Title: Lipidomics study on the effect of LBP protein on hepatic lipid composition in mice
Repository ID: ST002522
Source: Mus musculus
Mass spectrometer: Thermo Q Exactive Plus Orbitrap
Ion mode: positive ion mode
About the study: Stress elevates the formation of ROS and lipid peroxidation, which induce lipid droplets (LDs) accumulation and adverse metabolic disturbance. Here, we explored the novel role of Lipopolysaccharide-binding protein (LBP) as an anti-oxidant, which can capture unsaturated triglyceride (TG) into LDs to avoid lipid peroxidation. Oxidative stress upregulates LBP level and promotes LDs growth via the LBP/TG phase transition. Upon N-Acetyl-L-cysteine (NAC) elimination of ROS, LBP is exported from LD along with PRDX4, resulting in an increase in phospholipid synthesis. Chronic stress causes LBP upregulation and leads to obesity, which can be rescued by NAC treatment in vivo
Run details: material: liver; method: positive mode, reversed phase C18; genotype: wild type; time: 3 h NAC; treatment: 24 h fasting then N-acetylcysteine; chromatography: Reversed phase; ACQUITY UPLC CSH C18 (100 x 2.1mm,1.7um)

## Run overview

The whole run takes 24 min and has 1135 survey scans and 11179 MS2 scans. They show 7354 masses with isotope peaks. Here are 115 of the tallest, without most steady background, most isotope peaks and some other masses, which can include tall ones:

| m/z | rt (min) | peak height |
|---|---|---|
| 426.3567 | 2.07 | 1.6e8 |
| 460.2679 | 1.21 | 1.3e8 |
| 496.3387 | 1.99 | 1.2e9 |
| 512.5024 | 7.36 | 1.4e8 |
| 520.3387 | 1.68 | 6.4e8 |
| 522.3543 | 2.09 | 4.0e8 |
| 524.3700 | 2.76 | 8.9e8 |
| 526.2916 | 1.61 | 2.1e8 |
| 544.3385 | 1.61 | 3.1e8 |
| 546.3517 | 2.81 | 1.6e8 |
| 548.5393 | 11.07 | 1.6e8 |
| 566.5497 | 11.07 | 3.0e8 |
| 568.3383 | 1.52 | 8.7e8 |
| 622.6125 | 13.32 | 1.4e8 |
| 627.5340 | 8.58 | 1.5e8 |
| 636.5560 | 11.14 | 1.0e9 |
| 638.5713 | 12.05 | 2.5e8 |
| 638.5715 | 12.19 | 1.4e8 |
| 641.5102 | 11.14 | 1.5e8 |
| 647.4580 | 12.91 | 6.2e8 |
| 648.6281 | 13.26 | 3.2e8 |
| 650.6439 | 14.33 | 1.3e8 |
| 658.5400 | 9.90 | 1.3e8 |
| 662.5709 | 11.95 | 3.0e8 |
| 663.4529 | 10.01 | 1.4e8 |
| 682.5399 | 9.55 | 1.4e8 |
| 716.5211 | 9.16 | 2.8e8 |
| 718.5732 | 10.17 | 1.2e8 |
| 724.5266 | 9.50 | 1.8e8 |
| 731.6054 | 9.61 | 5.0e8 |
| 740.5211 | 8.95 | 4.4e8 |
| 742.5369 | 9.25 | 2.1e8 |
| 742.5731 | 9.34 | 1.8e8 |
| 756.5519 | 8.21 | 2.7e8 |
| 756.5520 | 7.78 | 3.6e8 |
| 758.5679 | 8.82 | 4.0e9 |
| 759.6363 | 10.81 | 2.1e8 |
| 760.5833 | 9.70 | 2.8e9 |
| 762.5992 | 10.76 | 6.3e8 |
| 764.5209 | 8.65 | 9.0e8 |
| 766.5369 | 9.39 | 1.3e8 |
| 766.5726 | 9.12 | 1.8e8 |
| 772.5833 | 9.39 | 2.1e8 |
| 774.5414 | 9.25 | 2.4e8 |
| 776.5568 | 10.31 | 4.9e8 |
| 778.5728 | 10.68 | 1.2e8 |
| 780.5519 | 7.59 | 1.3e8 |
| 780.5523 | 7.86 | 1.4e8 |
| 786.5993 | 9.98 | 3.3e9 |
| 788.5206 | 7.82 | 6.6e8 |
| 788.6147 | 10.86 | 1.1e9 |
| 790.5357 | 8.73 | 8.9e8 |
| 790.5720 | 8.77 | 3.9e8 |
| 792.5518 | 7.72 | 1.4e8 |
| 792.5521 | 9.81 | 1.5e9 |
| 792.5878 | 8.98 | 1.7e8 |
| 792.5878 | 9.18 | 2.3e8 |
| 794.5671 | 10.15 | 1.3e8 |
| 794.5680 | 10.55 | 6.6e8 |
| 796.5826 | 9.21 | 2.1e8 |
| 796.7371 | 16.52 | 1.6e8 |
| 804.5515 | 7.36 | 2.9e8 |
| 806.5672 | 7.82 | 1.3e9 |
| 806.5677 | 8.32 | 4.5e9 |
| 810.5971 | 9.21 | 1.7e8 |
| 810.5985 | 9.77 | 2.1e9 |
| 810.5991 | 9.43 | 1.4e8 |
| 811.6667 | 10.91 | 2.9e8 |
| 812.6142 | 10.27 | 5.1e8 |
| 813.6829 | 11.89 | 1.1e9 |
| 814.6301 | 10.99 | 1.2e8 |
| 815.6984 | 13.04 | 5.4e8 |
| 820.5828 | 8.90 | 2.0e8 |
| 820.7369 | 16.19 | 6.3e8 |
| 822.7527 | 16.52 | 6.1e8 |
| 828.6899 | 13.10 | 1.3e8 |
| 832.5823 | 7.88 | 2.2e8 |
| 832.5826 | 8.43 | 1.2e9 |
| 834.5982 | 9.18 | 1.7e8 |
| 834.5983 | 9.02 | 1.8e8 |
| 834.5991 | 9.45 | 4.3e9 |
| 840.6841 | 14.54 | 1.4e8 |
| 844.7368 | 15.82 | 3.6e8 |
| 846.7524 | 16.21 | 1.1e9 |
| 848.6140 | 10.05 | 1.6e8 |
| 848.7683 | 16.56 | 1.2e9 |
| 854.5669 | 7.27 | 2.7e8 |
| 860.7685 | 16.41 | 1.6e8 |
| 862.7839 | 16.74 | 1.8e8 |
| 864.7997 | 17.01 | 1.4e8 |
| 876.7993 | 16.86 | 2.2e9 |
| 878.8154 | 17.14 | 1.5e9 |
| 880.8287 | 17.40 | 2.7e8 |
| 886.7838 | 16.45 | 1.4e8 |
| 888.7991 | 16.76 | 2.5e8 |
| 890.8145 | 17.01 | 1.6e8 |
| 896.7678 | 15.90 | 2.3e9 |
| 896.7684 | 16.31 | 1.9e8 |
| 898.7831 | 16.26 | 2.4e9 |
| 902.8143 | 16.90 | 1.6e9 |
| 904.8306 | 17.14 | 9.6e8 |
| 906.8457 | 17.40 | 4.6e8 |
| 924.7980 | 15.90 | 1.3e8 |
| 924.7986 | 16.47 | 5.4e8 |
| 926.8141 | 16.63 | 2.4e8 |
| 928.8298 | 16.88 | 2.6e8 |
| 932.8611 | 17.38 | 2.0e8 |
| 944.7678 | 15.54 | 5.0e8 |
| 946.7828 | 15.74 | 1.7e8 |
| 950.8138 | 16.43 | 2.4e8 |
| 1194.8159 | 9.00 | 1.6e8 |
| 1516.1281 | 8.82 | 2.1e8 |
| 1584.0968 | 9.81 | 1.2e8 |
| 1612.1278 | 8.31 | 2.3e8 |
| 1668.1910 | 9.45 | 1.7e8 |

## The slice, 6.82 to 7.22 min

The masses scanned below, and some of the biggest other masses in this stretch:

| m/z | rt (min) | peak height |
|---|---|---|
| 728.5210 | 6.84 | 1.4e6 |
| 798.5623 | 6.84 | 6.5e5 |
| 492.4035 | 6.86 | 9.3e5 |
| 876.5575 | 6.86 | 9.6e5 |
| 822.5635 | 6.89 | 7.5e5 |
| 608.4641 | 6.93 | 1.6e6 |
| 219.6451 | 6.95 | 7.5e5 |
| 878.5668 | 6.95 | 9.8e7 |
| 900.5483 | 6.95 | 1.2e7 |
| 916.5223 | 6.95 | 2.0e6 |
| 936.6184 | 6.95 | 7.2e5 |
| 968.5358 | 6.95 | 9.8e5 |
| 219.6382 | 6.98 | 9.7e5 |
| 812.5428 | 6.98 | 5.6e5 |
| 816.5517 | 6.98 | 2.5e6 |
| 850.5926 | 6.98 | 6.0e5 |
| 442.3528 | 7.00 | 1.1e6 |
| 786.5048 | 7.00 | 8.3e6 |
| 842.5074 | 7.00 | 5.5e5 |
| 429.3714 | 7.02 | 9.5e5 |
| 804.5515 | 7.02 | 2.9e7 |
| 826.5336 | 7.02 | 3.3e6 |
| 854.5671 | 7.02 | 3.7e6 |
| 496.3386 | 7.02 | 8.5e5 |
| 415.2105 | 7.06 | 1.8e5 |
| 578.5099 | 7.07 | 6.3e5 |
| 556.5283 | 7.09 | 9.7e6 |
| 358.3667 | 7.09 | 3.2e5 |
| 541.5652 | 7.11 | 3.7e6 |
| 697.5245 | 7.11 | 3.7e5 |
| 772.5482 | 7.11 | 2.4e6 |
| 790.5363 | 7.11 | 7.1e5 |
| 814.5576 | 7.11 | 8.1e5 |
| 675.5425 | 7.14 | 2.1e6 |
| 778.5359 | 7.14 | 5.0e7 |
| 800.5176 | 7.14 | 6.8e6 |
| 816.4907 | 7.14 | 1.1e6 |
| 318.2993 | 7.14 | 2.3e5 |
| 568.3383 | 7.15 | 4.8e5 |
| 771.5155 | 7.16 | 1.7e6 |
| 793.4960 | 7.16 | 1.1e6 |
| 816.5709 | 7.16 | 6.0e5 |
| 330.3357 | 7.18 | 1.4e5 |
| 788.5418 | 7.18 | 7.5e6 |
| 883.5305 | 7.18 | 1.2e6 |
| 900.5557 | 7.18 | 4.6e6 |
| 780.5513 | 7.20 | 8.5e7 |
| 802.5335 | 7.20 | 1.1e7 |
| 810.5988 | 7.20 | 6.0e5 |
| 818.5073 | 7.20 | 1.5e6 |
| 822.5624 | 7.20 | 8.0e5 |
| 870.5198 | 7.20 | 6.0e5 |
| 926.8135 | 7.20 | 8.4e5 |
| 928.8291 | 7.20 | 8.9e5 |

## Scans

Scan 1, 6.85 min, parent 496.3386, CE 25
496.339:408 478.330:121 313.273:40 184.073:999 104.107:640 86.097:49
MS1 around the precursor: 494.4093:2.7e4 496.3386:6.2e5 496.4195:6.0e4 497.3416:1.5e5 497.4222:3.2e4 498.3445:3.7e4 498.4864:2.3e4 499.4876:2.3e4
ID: lysophosphatidylcholine; LPC 16:0; C24H50NO7P; [M+H]+.
Fragment ions: 86.097 C5H12N+; 104.107 C5H14NO+; 184.073 C5H15NO4P+; 478.330 C24H49NO6P+; 496.339 C24H51NO7P+ (precursor)

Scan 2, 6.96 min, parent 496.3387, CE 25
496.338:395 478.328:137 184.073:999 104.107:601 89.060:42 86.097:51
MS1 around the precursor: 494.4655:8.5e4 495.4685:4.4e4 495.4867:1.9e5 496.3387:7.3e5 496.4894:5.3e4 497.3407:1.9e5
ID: [M+H]+ of LPC 16:0, C24H50NO7P (rule-based lipid annotation). The spectrum gives chain length, not branching or attachment site.
Fragment ions: 86.097 C5H12N+; 104.107 C5H14NO+; 184.073 C5H15NO4P+; 478.328 C24H49NO6P+; 496.338 C24H51NO7P+ (precursor)

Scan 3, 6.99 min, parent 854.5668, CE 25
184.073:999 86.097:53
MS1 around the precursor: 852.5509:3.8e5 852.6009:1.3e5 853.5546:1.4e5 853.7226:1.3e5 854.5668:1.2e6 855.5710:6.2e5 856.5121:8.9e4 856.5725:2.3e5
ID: [M+H]+ of PC 42:10, C50H80NO8P. (p = 0.98).
Fragment ions: 86.097 C5H12N+; 184.073 C5H15NO4P+

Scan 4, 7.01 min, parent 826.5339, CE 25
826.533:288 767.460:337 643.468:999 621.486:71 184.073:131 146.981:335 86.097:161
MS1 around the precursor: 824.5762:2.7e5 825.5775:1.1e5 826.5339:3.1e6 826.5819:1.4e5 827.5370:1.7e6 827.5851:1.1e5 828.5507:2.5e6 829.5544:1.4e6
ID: Likely formula C46H78NO8P ([M+Na]+, ion C46H78NNaO8P+). (p = 0.97). Class: Glycerophospholipids.
Fragment ions: 86.097 C5H12N+; 146.981 C2H5NaO4P+; 767.460 C43H69NaO8P+; 826.533 C46H78NNaO8P+ (precursor)

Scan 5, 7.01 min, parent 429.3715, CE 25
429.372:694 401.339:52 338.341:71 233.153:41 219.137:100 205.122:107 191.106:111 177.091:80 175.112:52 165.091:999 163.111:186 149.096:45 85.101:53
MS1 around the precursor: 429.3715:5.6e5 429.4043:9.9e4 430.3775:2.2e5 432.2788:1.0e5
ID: Composition C29H49O2+; not identified further. (p = 0.99). Class: Prenol lipids.
Fragment ions: 85.101 C6H13+; 149.096 C10H13O+; 163.111 C11H15O+; 165.091 C10H13O2+; 175.112 C12H15O+; 177.091 C11H13O2+; 191.106 C12H15O2+; 205.122 C13H17O2+; 219.137 C14H19O2+; 429.372 C29H49O2+ (precursor)

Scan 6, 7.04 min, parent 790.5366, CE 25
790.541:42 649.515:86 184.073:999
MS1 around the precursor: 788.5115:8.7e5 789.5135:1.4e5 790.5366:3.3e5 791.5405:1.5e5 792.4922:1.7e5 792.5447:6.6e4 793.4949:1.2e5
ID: Composition C45H77NO8P+; not identified further. (p = 1.00). Class: Glycerophospholipids.
Fragment ions: 184.073 C5H15NO4P+; 790.541 C45H77NO8P+ (precursor)

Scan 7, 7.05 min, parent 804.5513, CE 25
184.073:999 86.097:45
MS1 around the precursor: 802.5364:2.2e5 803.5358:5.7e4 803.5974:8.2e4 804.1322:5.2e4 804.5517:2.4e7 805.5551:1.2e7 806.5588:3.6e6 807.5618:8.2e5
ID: Appears at about the same time as scan 4, and together they fit one molecule, C46H78NO8P, as [M+Na]+ there and [M+H]+ here. So this ion is probably C46H79NO8P+.
Fragment ions: 86.097 C5H12N+; 184.073 C5H15NO4P+

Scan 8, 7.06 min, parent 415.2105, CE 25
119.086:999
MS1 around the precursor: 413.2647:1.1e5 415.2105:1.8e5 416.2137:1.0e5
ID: Best ion formula, uncertain: C24H31O6+. (p = 0.53).
Fragment ions: 119.086 C9H11+
Structure candidates for C24H30O6 [M+H]+, most likely first: Dimethyldibenzylidene sorbitol, Cc1ccc(C2OC3COC(c4ccc(C)c(C)c4)OC3C(C(O)CO)O2)cc1C, p=0.22; CCc1ccc(C2OC3COC(c4ccc(CC)cc4)OC3C(C(O)CO)O2)cc1, p=0.04; something else, p=0.74

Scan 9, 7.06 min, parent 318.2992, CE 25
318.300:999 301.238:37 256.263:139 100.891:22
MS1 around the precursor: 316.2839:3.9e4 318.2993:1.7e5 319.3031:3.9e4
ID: Composition C18H40NO3+; not identified further. (p = 0.90).
Fragment ions: 256.263 C16H34NO+; 318.300 C18H40NO3+ (precursor)

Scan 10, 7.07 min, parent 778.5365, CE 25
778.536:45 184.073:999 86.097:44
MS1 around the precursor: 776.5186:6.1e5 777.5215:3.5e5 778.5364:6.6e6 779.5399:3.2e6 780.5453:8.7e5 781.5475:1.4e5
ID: Likely formula C44H76NO8P ([M+H]+, ion C44H77NO8P+). (p = 0.97).
Fragment ions: 86.097 C5H12N+; 184.073 C5H15NO4P+; 778.536 C44H77NO8P+ (precursor)

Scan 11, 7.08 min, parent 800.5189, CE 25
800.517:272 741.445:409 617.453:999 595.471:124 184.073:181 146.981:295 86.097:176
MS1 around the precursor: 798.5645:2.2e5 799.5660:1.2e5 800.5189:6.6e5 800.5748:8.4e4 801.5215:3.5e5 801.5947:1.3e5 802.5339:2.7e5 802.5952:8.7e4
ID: Elutes with scan 10, and together they fit one molecule, C44H76NO8P, as [M+H]+ there and [M+Na]+ here. The ion is then C44H76NNaO8P+.
Fragment ions: 86.097 C5H12N+; 146.981 C2H5NaO4P+; 741.445 C41H67NaO8P+; 800.517 C44H76NNaO8P+ (precursor)

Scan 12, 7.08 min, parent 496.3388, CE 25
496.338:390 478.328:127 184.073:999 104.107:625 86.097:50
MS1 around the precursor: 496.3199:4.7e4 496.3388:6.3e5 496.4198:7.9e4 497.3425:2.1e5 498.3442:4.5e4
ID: Level 3: LPC 16:0 | C24H50NO7P | [M+H]+. Branching and the place of the chain on the backbone are not determined.
Fragment ions: 86.097 C5H12N+; 104.107 C5H14NO+; 184.073 C5H15NO4P+; 478.328 C24H49NO6P+; 496.338 C24H51NO7P+ (precursor)

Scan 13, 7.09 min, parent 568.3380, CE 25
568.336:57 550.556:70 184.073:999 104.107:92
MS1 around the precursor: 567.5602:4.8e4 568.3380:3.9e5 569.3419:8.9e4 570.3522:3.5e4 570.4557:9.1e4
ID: Level 3: LPC 22:6 | C30H50NO7P | [M+H]+.
Fragment ions: 104.107 C5H14NO+; 184.073 C5H15NO4P+; 568.336 C30H51NO7P+ (precursor)

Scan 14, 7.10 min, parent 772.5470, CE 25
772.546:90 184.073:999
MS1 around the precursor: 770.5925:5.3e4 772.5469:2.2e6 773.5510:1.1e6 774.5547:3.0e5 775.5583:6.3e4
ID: Likely the lipid PC 34:3;O (C42H78NO9P, [M+H]+). (p = 0.87).
Fragment ions: 184.073 C5H15NO4P+; 772.546 C42H79NO9P+ (precursor)

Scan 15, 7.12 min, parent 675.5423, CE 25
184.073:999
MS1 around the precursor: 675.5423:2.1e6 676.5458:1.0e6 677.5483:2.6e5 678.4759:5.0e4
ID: Likely formula C37H75N2O6P ([M+H]+, ion C37H76N2O6P+). (p = 0.96).
Fragment ions: 184.073 C5H15NO4P+

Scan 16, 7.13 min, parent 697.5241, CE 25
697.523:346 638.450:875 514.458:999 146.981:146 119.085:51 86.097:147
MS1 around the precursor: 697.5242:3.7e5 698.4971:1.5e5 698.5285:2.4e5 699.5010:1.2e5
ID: Comes out with scan 15, and together they fit one molecule, C37H75N2O6P, as [M+H]+ there and [M+Na]+ here. That would make the ion C37H75N2NaO6P+.
Fragment ions: 86.097 C5H12N+; 119.085 C9H11+; 146.981 C2H5NaO4P+; 638.450 C34H66NNaO6P+; 697.523 C37H75N2NaO6P+ (precursor)

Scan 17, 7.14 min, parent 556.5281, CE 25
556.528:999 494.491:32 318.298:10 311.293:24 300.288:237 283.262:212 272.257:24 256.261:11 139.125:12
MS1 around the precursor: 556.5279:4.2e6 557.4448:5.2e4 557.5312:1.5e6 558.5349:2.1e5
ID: Composition C34H70NO4+; not identified further. This scan alone may not settle the call.

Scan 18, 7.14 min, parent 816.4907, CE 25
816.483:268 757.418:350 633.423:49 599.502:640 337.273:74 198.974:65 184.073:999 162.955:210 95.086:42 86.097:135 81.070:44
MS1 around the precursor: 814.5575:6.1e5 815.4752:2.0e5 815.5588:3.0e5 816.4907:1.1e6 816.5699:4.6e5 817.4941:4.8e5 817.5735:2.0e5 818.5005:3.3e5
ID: Comes out with scan 10, and the two masses fit one molecule, C44H76NO8P, as [M+H]+ there and [M+K]+ here. Likely the lipid PC 36:6 (C44H76NO8P, [M+K]+). Another ion of the same compound would help confirm this. (p = 0.76).
Fragment ions: 81.070 C6H9+; 86.097 C5H12N+; 95.086 C7H11+; 162.955 C2H5KO4P+; 184.073 C5H15NO4P+; 599.502 C39H67O4+

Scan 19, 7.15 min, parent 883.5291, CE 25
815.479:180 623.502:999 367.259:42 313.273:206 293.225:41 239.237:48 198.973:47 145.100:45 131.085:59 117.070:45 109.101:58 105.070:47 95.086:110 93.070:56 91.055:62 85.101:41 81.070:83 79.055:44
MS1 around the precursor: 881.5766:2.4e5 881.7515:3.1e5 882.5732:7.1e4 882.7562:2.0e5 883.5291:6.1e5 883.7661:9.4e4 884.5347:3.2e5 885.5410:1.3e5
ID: [M+H]+ of PI 38:6, C47H79O13P. (p = 0.96).
Fragment ions: 79.055 C6H7+; 81.070 C6H9+; 85.101 C6H13+; 91.055 C7H7+; 93.070 C7H9+; 95.086 C7H11+; 105.070 C8H9+; 109.101 C8H13+; 117.070 C9H9+; 131.085 C10H11+; 145.100 C11H13+; 239.237 C16H31O+; 293.225 C15H34O3P+

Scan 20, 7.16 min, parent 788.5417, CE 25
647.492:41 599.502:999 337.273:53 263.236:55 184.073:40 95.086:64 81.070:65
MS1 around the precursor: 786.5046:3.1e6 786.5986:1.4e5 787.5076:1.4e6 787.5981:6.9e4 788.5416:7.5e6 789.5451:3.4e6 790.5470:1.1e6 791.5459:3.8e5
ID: PG 36:4, C42H75O10P, [M+NH4]+; phosphatidylglycerol (or its isomer BMP) by its class-specific fragments.
Fragment ions: 81.070 C6H9+; 95.086 C7H11+; 263.236 C18H31O+; 599.502 C39H67O4+; 647.492 C39H67O7+

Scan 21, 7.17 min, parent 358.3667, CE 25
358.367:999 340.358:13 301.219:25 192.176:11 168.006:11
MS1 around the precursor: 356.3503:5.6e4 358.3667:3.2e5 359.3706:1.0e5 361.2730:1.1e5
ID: Best ion formula, uncertain: C22H48NO2+.

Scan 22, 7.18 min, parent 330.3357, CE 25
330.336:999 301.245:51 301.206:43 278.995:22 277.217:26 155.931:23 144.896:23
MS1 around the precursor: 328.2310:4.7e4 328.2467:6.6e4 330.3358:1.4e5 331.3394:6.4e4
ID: Best ion formula, uncertain: C20H44NO2+.

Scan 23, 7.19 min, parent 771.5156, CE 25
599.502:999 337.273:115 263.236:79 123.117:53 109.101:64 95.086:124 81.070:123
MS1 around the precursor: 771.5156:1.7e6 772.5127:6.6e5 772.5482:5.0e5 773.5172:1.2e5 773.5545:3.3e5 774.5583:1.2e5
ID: Comes out with scan 20, and together they fit one molecule, C42H75O10P, as [M+NH4]+ there and [M+H]+ here. So this ion is probably C42H76O10P+.
Fragment ions: 81.070 C6H9+; 95.086 C7H11+; 109.101 C8H13+; 123.117 C9H15+; 263.236 C18H31O+; 599.502 C39H67O4+

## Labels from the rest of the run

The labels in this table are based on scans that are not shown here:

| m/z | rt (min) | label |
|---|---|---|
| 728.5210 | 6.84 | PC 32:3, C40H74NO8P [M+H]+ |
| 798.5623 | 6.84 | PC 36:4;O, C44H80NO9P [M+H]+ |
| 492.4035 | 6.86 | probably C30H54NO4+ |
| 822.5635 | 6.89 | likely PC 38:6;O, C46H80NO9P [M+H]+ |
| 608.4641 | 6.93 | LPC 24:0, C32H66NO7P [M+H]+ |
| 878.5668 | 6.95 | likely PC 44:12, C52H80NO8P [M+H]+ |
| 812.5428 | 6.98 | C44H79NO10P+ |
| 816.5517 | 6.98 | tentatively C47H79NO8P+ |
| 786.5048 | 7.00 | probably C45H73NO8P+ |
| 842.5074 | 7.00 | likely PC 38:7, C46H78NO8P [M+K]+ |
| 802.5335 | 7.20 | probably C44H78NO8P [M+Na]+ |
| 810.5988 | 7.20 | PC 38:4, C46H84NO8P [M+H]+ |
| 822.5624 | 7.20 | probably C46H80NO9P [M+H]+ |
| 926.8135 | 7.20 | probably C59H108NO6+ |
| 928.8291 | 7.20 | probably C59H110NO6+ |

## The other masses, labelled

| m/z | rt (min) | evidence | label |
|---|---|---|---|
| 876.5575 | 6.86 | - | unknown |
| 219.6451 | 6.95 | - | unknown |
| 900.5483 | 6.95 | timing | probably [M+Na]+ of the molecule that gives 878.5668 (likely PC 44:12) |
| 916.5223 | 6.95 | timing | probably [M+K]+ of the molecule that gives 878.5668 (likely PC 44:12) |
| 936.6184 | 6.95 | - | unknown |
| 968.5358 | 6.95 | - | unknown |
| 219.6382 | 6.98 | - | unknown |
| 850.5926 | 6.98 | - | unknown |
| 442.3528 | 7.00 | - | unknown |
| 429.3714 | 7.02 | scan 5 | C29H49O2+ |
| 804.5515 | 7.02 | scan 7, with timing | probably [M+H]+ of the molecule that gives 842.5074 (likely PC 38:7) |
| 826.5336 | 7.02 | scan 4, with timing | probably [M+Na]+ of the molecule that gives 842.5074 (likely PC 38:7) |
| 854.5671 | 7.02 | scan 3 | PC 42:10, C50H80NO8P [M+H]+ |
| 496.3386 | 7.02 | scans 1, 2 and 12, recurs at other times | LPC 16:0, C24H50NO7P [M+H]+ (perhaps background, or a peak's tail) |
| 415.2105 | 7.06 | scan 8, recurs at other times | tentatively C24H31O6+ (perhaps background, or a peak's tail) |
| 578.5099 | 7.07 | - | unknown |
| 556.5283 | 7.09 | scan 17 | probably C34H70NO4+ |
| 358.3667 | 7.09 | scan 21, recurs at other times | tentatively C22H48NO2+ (perhaps background, or a peak's tail) |
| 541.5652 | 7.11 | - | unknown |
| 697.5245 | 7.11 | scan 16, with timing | probably [M+Na]+ of the molecule that gives 675.5425 (C37H75N2O6P) |
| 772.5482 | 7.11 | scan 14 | likely PC 34:3;O, C42H78NO9P [M+H]+ |
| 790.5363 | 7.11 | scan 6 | C45H77NO8P+ |
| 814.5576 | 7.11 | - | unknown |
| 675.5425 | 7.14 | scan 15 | probably C37H75N2O6P [M+H]+ |
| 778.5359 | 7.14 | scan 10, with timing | probably [M+H]+ of the molecule that gives 816.4907 (likely PC 36:6) |
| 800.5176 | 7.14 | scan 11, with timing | probably [M+Na]+ of the molecule that gives 816.4907 (likely PC 36:6) |
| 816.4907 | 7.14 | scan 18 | likely PC 36:6, C44H76NO8P [M+K]+ |
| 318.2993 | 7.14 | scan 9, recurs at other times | C18H40NO3+ (perhaps background, or a peak's tail) |
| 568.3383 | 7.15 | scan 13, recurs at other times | LPC 22:6, C30H50NO7P [M+H]+ (perhaps background, or a peak's tail) |
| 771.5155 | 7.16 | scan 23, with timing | probably [M+H]+ of the molecule that gives 788.5418 (PG 36:4 or its isomer BMP) |
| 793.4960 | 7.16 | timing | probably [M+Na]+ of the molecule that gives 788.5418 (PG 36:4 or its isomer BMP) |
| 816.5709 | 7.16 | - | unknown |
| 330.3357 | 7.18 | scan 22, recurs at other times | tentatively C20H44NO2+ (perhaps background, or a peak's tail) |
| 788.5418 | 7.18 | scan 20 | PG 36:4 or its isomer BMP, C42H75O10P [M+NH4]+ |
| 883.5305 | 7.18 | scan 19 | PI 38:6, C47H79O13P [M+H]+ |
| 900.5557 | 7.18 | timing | probably [M+NH4]+ of the molecule that gives 883.5305 (PI 38:6) |
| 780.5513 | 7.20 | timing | probably [M+H]+ of the molecule that gives 802.5335 (C44H78NO8P) |
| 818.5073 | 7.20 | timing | probably [M+K]+ of the molecule that gives 802.5335 (C44H78NO8P) |
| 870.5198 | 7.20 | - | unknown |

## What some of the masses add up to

- At 6.95 min, 3 masses probably come from one molecule, likely PC 44:12 (C52H80NO8P): 878.5668 [M+H]+, 900.5483 [M+Na]+ and 916.5223 [M+K]+.
- At 7.00 min, 3 masses probably come from one molecule, likely PC 38:7 (C46H78NO8P): 842.5074 [M+K]+, 804.5515 [M+H]+ and 826.5336 [M+Na]+.
- At 7.14 min, 3 masses probably come from one molecule, likely PC 36:6 (C44H76NO8P): 816.4907 [M+K]+, 778.5359 [M+H]+ and 800.5176 [M+Na]+.
- At 7.14 min, 2 masses probably come from one molecule, C37H75N2O6P: 675.5425 [M+H]+ and 697.5245 [M+Na]+.
- At 7.18 min, 3 masses probably come from one molecule, PG 36:4 or its isomer BMP (C42H75O10P): 788.5418 [M+NH4]+, 771.5155 [M+H]+ and 793.4960 [M+Na]+.
- At 7.18 min, 2 masses probably come from one molecule, PI 38:6 (C47H79O13P): 883.5305 [M+H]+ and 900.5557 [M+NH4]+.
- At 7.20 min, 3 masses probably come from one molecule, C44H78NO8P: 802.5335 [M+Na]+, 780.5513 [M+H]+ and 818.5073 [M+K]+.